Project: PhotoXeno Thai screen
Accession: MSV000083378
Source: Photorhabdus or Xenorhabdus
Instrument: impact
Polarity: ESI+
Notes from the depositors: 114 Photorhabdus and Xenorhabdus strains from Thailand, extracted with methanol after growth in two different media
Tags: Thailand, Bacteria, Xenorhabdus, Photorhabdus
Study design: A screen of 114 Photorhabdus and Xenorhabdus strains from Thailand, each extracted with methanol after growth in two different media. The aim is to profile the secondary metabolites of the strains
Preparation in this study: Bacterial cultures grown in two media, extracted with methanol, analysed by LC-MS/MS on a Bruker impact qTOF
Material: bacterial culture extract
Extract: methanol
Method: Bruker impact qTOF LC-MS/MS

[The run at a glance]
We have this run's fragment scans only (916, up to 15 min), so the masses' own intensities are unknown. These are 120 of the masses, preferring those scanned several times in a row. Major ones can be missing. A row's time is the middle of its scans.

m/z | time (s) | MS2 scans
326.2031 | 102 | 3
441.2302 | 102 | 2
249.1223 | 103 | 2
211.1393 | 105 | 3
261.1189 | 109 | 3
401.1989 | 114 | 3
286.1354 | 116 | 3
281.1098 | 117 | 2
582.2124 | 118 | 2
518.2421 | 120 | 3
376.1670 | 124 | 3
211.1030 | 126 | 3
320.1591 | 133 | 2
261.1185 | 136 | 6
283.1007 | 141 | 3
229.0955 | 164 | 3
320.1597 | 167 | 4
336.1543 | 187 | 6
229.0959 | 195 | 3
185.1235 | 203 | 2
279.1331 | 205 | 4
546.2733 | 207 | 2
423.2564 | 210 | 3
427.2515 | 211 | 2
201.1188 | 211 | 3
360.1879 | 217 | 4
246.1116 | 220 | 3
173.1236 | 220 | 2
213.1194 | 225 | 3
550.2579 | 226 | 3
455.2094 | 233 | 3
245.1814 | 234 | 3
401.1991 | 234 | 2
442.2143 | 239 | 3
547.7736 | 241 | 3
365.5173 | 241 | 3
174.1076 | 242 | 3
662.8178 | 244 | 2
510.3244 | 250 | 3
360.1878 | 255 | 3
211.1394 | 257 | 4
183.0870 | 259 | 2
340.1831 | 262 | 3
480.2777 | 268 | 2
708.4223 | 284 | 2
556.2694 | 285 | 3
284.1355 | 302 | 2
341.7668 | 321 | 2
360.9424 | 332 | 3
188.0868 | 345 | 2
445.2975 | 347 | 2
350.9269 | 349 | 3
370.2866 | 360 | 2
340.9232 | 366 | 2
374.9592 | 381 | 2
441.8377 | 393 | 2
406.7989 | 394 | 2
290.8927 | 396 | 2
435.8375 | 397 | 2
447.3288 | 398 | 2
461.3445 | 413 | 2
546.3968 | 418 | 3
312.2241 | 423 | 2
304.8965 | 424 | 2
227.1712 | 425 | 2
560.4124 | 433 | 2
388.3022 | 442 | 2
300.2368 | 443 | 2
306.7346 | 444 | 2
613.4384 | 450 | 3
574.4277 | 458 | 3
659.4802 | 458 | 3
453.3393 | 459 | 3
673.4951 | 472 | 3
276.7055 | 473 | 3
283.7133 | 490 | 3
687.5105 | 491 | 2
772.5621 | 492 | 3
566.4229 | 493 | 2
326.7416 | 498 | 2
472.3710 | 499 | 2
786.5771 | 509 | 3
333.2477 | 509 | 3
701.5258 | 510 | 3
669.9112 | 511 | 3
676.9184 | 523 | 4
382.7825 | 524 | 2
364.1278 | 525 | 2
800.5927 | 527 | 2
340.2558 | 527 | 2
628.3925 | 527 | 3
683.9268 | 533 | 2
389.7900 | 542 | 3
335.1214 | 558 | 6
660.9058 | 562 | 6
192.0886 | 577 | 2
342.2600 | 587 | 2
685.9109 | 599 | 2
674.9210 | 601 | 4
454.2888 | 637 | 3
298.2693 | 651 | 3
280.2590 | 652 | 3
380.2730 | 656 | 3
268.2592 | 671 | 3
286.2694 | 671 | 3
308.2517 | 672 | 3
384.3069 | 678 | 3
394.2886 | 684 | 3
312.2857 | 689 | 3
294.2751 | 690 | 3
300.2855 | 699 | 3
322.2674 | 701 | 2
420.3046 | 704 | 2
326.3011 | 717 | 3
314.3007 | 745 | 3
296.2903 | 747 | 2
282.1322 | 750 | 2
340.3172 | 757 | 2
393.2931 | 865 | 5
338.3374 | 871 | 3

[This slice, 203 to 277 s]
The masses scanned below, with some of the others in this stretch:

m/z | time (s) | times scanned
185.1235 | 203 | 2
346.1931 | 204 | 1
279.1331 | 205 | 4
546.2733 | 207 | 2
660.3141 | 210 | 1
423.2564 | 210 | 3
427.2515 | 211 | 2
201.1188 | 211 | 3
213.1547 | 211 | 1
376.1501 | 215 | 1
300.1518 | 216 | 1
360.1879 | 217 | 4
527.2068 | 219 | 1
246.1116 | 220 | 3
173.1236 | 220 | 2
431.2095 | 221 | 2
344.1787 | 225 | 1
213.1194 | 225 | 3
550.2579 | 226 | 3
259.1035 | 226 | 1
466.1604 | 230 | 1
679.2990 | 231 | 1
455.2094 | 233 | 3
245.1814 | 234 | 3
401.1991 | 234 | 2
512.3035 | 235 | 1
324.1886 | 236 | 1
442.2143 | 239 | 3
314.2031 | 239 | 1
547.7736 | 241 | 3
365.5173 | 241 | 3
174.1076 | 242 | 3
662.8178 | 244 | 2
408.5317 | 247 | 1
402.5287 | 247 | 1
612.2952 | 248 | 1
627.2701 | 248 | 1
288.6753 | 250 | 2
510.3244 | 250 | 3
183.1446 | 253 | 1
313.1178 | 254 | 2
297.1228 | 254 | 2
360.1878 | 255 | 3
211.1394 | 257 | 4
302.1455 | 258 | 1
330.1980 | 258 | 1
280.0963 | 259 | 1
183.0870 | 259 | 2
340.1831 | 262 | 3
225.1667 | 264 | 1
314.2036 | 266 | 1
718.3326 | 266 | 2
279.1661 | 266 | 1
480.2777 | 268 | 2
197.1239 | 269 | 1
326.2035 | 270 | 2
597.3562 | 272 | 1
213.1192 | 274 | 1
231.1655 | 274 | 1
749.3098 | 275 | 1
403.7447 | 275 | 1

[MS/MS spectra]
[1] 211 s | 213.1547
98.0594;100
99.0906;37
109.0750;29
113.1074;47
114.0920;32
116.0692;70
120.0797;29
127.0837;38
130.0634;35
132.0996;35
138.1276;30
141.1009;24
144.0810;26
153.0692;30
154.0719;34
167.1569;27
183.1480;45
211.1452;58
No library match. No formula scored well. Low-mass fragments fit 138.1276 C9H16N+.

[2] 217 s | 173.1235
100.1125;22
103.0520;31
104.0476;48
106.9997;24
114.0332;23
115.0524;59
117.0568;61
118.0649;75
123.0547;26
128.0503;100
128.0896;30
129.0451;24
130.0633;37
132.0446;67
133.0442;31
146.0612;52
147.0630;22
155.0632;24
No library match. No formula scored well. Low-mass fragments fit 100.1125 C6H14N+.

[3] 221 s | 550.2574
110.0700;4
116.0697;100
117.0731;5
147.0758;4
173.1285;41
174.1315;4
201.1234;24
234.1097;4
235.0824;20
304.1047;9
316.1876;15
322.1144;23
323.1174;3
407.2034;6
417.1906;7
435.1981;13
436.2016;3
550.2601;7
C24H36N7O8+; most likely C24H35N7O8 as [M+H]+. No structure assigned.
Peak assignments:
m/z 116.0697 C5H10NO2+
m/z 173.1285 C8H17N2O2+
m/z 201.1234 C9H17N2O3+
m/z 304.1047 C13H14N5O4+
m/z 322.1144 C13H16N5O5+
m/z 550.2601 C24H36N7O8+ precursor

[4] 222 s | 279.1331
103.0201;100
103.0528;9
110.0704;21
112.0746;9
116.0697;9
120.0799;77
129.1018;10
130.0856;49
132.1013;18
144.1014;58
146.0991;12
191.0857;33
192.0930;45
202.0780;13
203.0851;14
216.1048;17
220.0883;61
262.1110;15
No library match. No formula scored well. Low-mass fragments fit 116.0697 C5H10NO2+.

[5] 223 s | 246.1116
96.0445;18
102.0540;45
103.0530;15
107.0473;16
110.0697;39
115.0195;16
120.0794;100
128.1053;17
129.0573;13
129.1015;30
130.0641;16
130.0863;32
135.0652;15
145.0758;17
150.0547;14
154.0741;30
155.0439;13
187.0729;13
Ion formula probably C14H16NO3+.
Peak assignments:
m/z 96.0445 C5H6NO+ (C9H10O2 lost)
m/z 102.0540 C4H8NO2+ (C10H8O lost)
m/z 103.0530 C8H7+ (C6H9NO3 lost)
m/z 107.0473 C7H7O+ (C7H9NO2 lost)
m/z 120.0794 C8H10N+ (C6H6O3 lost)
m/z 130.0641 C9H8N+ (C5H8O3 lost)
m/z 130.0863 C6H12NO2+ (C8H4O lost)
m/z 150.0547 C8H8NO2+ (C6H8O lost)
m/z 187.0729 C12H11O2+ (C2H5NO lost)

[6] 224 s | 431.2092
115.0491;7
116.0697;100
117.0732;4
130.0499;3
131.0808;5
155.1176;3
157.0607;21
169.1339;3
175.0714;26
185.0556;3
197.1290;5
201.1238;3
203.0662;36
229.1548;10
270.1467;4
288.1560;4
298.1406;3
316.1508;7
C18H31N4O8+; most likely C18H30N4O8 as [M+H]+. No structure assigned. This scan alone may not settle the call.
Peak assignments:
m/z 115.0491 C4H7N2O2+
m/z 116.0697 C5H10NO2+
m/z 131.0808 C5H11N2O2+
m/z 157.0607 C6H9N2O3+
m/z 175.0714 C6H11N2O4+
m/z 203.0662 C7H11N2O5+

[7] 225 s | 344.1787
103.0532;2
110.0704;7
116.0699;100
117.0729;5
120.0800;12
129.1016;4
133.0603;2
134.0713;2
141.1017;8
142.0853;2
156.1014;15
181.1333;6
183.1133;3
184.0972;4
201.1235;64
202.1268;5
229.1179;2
C15H26N3O6+; most likely C15H25N3O6 as [M+H]+. No structure assigned. Class: Carboxylic acids and derivatives.
Candidates for C15H25N3O6 [M+H]+, with the chance of each:
Asp-Ile-Pro, CCC(C)C(NC(=O)C(N)CC(=O)O)C(=O)N1CCCC1C(=O)O 0.28
Asp-Leu-Pro, CC(C)CC(NC(=O)C(N)CC(=O)O)C(=O)N1CCCC1C(=O)O 0.05
something else 0.67
Peak assignments:
m/z 110.0704 C5H8N3+
m/z 116.0699 C5H10NO2+
m/z 120.0800 C8H10N+
m/z 141.1017 C7H13N2O+
m/z 156.1014 C8H14NO2+ (C7H12N2O4 lost)
m/z 181.1333 C10H17N2O+ (C5H9NO5 lost)
m/z 201.1235 C9H17N2O3+ (C6H9NO3 lost)

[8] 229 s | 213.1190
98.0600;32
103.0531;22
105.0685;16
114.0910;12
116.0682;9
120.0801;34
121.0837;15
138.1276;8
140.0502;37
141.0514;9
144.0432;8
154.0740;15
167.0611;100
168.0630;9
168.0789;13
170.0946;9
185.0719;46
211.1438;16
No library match. No formula scored well. Low-mass fragments fit 138.1276 C9H16N+, 116.0682 C5H10NO2+.

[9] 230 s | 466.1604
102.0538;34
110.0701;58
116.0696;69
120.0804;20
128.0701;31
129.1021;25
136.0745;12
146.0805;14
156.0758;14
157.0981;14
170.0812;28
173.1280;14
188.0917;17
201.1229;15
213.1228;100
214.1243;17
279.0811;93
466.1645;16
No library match. Candidate ion formulas, none certain: C21H28N3O7S+ 0.10. Low-mass fragments fit 116.0696 C5H10NO2+, 102.0538 C4H8NO2+.

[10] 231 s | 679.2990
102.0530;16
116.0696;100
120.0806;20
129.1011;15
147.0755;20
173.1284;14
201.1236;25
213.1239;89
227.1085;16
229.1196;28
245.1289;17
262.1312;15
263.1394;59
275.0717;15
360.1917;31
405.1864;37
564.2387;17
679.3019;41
Ion formula probably C32H44N6NaO9+. Another ion of the same compound would help confirm this.
Peak assignments:
m/z 116.0696 C5H10NO2+
m/z 120.0806 C8H10N+
m/z 679.3019 C32H44N6NaO9+ precursor

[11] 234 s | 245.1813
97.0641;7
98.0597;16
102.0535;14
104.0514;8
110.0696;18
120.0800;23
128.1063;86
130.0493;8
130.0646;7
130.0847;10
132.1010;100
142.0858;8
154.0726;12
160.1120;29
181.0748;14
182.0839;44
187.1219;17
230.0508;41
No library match. No formula scored well.

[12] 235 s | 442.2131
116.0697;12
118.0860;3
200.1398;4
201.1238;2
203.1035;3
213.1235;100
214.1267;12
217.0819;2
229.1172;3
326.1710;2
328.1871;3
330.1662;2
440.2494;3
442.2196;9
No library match. Candidate ion formulas, none certain: C24H32N3O3S+ 0.18. Low-mass fragments fit 116.0697 C5H10NO2+.

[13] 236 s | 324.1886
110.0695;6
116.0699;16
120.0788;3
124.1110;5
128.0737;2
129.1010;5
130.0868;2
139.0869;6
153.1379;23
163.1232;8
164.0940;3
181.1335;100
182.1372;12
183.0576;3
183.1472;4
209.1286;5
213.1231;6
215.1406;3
C16H26N3O4+; most likely C16H25N3O4 as [M+H]+. No structure assigned. Class: Carboxylic acids and derivatives. This scan alone may not settle the call.
Peak assignments:
m/z 110.0695 C5H8N3+
m/z 116.0699 C5H10NO2+
m/z 124.1110 C8H14N+
m/z 139.0869 C7H11N2O+ (C9H15NO3 lost)
m/z 153.1379 C9H17N2+ (C7H9NO4 lost)
m/z 163.1232 C10H15N2+ (C6H11NO4 lost)
m/z 181.1335 C10H17N2O+ (C6H9NO3 lost)
m/z 209.1286 C11H17N2O2+ (C5H9NO2 lost)
m/z 213.1231 C10H17N2O3+ (C6H9NO lost)

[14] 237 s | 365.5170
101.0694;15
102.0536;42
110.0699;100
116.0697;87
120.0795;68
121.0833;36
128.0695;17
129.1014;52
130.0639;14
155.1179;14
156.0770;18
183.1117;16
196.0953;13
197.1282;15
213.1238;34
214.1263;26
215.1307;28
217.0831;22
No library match. No formula scored well. Low-mass fragments fit 121.0833 C5H13O3+, 116.0697 C5H10NO2+, 102.0536 C4H8NO2+, 101.0694 C4H9N2O+.

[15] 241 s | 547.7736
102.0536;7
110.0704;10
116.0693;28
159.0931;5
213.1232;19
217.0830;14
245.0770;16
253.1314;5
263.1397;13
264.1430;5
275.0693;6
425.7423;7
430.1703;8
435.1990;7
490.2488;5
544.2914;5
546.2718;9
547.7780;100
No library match. No formula scored well. Low-mass fragments fit 116.0693 C5H10NO2+, 102.0536 C4H8NO2+.

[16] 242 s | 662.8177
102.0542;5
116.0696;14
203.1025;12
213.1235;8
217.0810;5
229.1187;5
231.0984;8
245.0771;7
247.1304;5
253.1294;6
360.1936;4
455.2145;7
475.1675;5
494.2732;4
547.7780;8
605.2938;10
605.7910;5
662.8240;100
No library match. No formula scored well. Low-mass fragments fit 116.0696 C5H10NO2+, 102.0542 C4H8NO2+.

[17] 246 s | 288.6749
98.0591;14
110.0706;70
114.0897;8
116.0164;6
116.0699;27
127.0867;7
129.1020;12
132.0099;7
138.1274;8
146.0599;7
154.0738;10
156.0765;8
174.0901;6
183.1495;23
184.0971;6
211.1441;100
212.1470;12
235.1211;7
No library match. No formula scored well.

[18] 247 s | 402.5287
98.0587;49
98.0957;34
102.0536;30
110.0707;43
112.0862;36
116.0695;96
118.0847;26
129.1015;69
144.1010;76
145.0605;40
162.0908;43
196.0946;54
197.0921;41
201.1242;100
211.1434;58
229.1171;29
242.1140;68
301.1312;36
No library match. No formula scored well. Low-mass fragments fit 118.0847 C5H12NO2+, 116.0695 C5H10NO2+, 102.0536 C4H8NO2+, 98.0957 C6H12N+.

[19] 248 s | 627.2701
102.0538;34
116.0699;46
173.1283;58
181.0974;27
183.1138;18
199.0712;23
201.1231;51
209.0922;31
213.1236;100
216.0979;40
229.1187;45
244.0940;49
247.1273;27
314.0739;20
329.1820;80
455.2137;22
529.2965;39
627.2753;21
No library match. No formula scored well. Precursor loses H3PO4 to 529.2965. Low-mass fragments fit 116.0699 C5H10NO2+, 102.0538 C4H8NO2+.

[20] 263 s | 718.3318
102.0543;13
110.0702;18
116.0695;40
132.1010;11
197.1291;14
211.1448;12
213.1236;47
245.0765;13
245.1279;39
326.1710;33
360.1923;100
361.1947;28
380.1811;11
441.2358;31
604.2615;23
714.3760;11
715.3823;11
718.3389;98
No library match. No formula scored well. Low-mass fragments fit 116.0695 C5H10NO2+, 102.0543 C4H8NO2+.

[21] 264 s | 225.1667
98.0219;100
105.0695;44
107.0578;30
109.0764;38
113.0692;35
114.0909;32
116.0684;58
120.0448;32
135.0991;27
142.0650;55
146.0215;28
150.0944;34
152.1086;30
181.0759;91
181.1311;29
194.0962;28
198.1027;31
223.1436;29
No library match. No formula scored well. Low-mass fragments fit 135.0991 C6H15O3+.

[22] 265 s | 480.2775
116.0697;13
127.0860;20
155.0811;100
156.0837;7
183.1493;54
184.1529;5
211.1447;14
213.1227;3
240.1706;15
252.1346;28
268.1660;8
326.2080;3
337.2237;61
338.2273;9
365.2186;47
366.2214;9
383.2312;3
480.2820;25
Tentatively CCC(C)C(NC(=O)C1CCCN1C(=O)CNC(=O)C1CCCN1)C(=O)N1CCCC1C(=O)O or a related isomer (C23H37N5O6, [M+H]+). Class: Polypeptides.
Candidates for C23H37N5O6 [M+H]+, with the chance of each:
CCC(C)C(NC(=O)C1CCCN1C(=O)CNC(=O)C1CCCN1)C(=O)N1CCCC1C(=O)O 0.35
CC(C)CC(NC(=O)C1CCCN1C(=O)CNC(=O)C1CCCN1)C(=O)N1CCCC1C(=O)O (in silico) 0.04
something else 0.61
Peak assignments:
m/z 116.0697 C5H10NO2+
m/z 127.0860 C6H11N2O+
m/z 155.0811 C7H11N2O2+
m/z 183.1493 C10H19N2O+
m/z 480.2820 C23H38N5O6+ precursor

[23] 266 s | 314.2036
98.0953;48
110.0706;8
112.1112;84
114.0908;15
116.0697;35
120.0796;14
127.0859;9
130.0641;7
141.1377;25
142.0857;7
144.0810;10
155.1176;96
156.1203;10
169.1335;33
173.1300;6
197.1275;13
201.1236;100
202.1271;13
Composition C15H28N3O4+; not identified further. This scan alone may not settle the call.
Peak assignments:
m/z 98.0953 C6H12N+
m/z 110.0706 C5H8N3+
m/z 112.1112 C7H14N+
m/z 114.0908 C6H12NO+
m/z 116.0697 C5H10NO2+ (C10H18N2O2 lost)
m/z 120.0796 C8H10N+ (C7H18N2O4 lost)
m/z 127.0859 C6H11N2O+ (C9H17NO3 lost)
m/z 130.0641 C9H8N+
m/z 141.1377 C8H17N2+ (C7H11NO4 lost)
m/z 142.0857 C7H12NO2+ (C8H16N2O2 lost)
m/z 144.0810 C10H10N+
m/z 155.1176 C8H15N2O+ (C7H13NO3 lost)
m/z 169.1335 C9H17N2O+ (C6H11NO3 lost)
m/z 173.1300 C13H17+
m/z 197.1275 C10H17N2O2+ (C5H11NO2 lost)
m/z 201.1236 C9H17N2O3+ (C6H11NO lost)

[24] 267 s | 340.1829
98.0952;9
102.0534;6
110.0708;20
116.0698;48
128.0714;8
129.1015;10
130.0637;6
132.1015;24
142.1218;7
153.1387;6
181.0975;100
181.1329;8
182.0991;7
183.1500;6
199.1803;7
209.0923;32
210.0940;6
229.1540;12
C16H26N3O5+; most likely C16H25N3O5 as [M+H]+. No structure assigned. This scan alone may not settle the call.
Peak assignments:
m/z 98.0952 C6H12N+
m/z 102.0534 C4H8NO2+
m/z 110.0708 C5H8N3+
m/z 116.0698 C5H10NO2+
m/z 128.0714 C6H10NO2+
m/z 130.0637 C9H8N+
m/z 132.1015 C6H14NO2+
m/z 142.1218 C8H16NO+ (C8H10N2O4 lost)
m/z 153.1387 C9H17N2+ (C7H9NO5 lost)
m/z 181.0975 C9H13N2O2+ (C7H13NO3 lost)
m/z 181.1329 C10H17N2O+ (C6H9NO4 lost)
m/z 183.1500 C10H19N2O+ (C6H7NO4 lost)
m/z 199.1803 C11H23N2O+ (C5H3NO4 lost)
m/z 209.0923 C10H13N2O3+ (C6H13NO2 lost)
m/z 229.1540 C11H21N2O3+ (C5H5NO2 lost)

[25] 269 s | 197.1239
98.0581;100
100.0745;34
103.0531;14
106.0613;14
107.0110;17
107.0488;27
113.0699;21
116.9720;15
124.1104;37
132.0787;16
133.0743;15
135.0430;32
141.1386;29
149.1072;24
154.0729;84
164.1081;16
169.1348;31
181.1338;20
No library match. No formula scored well. Precursor loses C3H9NO2 to 106.0613. Low-mass fragments fit 141.1386 C8H17N2+.

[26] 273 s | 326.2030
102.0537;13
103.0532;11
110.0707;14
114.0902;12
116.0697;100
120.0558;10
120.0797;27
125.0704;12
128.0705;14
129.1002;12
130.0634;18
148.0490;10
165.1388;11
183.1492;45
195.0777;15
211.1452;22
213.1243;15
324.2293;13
C16H28N3O4+; most likely C16H27N3O4 as [M+H]+. No structure assigned. This scan alone may not settle the call.
Peak assignments:
m/z 102.0537 C4H8NO2+
m/z 103.0532 C8H7+
m/z 110.0707 C5H8N3+
m/z 114.0902 C6H12NO+
m/z 116.0697 C5H10NO2+
m/z 120.0558 C6H6N3+
m/z 120.0797 C8H10N+
m/z 125.0704 C6H9N2O+
m/z 128.0705 C6H10NO2+ (C10H18N2O2 lost)
m/z 130.0634 C9H8N+
m/z 148.0490 C7H6N3O+
m/z 165.1388 C10H17N2+ (C6H11NO4 lost)
m/z 183.1492 C10H19N2O+ (C6H9NO3 lost)
m/z 211.1452 C11H19N2O2+ (C5H9NO2 lost)

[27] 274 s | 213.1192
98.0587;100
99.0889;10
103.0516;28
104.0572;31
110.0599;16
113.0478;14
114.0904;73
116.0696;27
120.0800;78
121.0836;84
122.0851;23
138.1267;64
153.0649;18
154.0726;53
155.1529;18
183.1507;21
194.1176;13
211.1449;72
Ion formula probably C5H17N4O5+. May be an in-source fragment.

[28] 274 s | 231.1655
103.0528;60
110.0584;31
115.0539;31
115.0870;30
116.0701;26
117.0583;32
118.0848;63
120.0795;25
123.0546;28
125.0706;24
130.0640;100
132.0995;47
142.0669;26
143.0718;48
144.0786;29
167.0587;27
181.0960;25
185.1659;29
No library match. No formula scored well.

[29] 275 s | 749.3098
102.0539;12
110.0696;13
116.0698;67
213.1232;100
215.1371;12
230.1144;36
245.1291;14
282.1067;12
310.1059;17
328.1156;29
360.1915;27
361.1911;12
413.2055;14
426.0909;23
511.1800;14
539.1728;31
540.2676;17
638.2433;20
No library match. No formula scored well. Low-mass fragments fit 116.0698 C5H10NO2+, 102.0539 C4H8NO2+.

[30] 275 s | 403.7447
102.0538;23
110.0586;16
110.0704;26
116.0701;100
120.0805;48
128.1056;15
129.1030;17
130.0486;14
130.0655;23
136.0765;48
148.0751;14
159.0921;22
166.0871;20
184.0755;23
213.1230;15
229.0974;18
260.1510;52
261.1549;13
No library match. No formula scored well. Low-mass fragments fit 116.0701 C5H10NO2+, 102.0538 C4H8NO2+.

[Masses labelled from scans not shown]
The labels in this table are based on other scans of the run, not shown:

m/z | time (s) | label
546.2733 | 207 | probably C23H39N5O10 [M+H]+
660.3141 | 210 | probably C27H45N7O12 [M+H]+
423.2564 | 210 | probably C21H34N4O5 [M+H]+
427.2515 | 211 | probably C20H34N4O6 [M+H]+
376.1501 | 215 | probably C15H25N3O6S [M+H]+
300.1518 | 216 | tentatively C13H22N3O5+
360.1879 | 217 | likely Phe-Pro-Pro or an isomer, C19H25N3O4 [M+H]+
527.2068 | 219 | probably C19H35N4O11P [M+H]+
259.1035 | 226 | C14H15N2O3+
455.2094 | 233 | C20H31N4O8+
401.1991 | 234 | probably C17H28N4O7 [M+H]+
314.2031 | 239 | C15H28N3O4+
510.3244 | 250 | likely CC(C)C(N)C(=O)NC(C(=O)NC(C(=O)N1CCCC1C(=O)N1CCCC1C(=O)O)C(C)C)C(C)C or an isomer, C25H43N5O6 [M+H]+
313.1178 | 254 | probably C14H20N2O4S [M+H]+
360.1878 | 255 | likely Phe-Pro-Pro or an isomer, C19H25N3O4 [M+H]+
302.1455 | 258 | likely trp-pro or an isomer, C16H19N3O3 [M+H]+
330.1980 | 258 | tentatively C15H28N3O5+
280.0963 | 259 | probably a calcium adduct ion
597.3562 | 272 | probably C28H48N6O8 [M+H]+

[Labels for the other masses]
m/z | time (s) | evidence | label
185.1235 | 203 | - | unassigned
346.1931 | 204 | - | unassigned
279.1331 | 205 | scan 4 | unassigned
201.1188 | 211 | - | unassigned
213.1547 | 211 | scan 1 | unassigned
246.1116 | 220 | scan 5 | tentatively C14H16NO3+
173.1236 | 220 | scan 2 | unassigned
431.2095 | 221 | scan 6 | probably C18H30N4O8 [M+H]+
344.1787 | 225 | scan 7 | probably C15H25N3O6 [M+H]+
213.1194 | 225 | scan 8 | unassigned
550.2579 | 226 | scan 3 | probably C24H35N7O8 [M+H]+
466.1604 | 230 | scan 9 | unassigned
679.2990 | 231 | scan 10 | tentatively C32H44N6NaO9+
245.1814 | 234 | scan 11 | unassigned
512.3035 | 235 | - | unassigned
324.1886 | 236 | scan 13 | probably C16H25N3O4 [M+H]+
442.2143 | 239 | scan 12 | unassigned
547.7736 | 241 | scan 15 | unassigned
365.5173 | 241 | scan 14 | unassigned
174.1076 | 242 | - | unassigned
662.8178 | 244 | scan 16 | unassigned
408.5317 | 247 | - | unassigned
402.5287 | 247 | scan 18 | unassigned
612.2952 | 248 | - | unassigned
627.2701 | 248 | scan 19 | unassigned
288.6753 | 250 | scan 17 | unassigned
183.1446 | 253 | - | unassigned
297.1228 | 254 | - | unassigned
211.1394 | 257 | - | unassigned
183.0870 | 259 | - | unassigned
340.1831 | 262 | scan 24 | probably C16H25N3O5 [M+H]+
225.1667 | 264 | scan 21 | unassigned
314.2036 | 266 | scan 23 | probably C15H28N3O4+
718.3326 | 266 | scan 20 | unassigned
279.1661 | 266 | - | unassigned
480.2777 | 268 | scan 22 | tentatively CCC(C)C(NC(=O)C1CCCN1C(=O)CNC(=O)C1CCCN1)C(=O)N1CCCC1C(=O)O or an isomer, C23H37N5O6 [M+H]+
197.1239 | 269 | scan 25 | unassigned
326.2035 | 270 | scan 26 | probably C16H27N3O4 [M+H]+
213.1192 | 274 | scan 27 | tentatively C5H17N4O5+
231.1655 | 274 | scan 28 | unassigned
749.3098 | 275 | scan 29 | unassigned
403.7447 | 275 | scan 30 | unassigned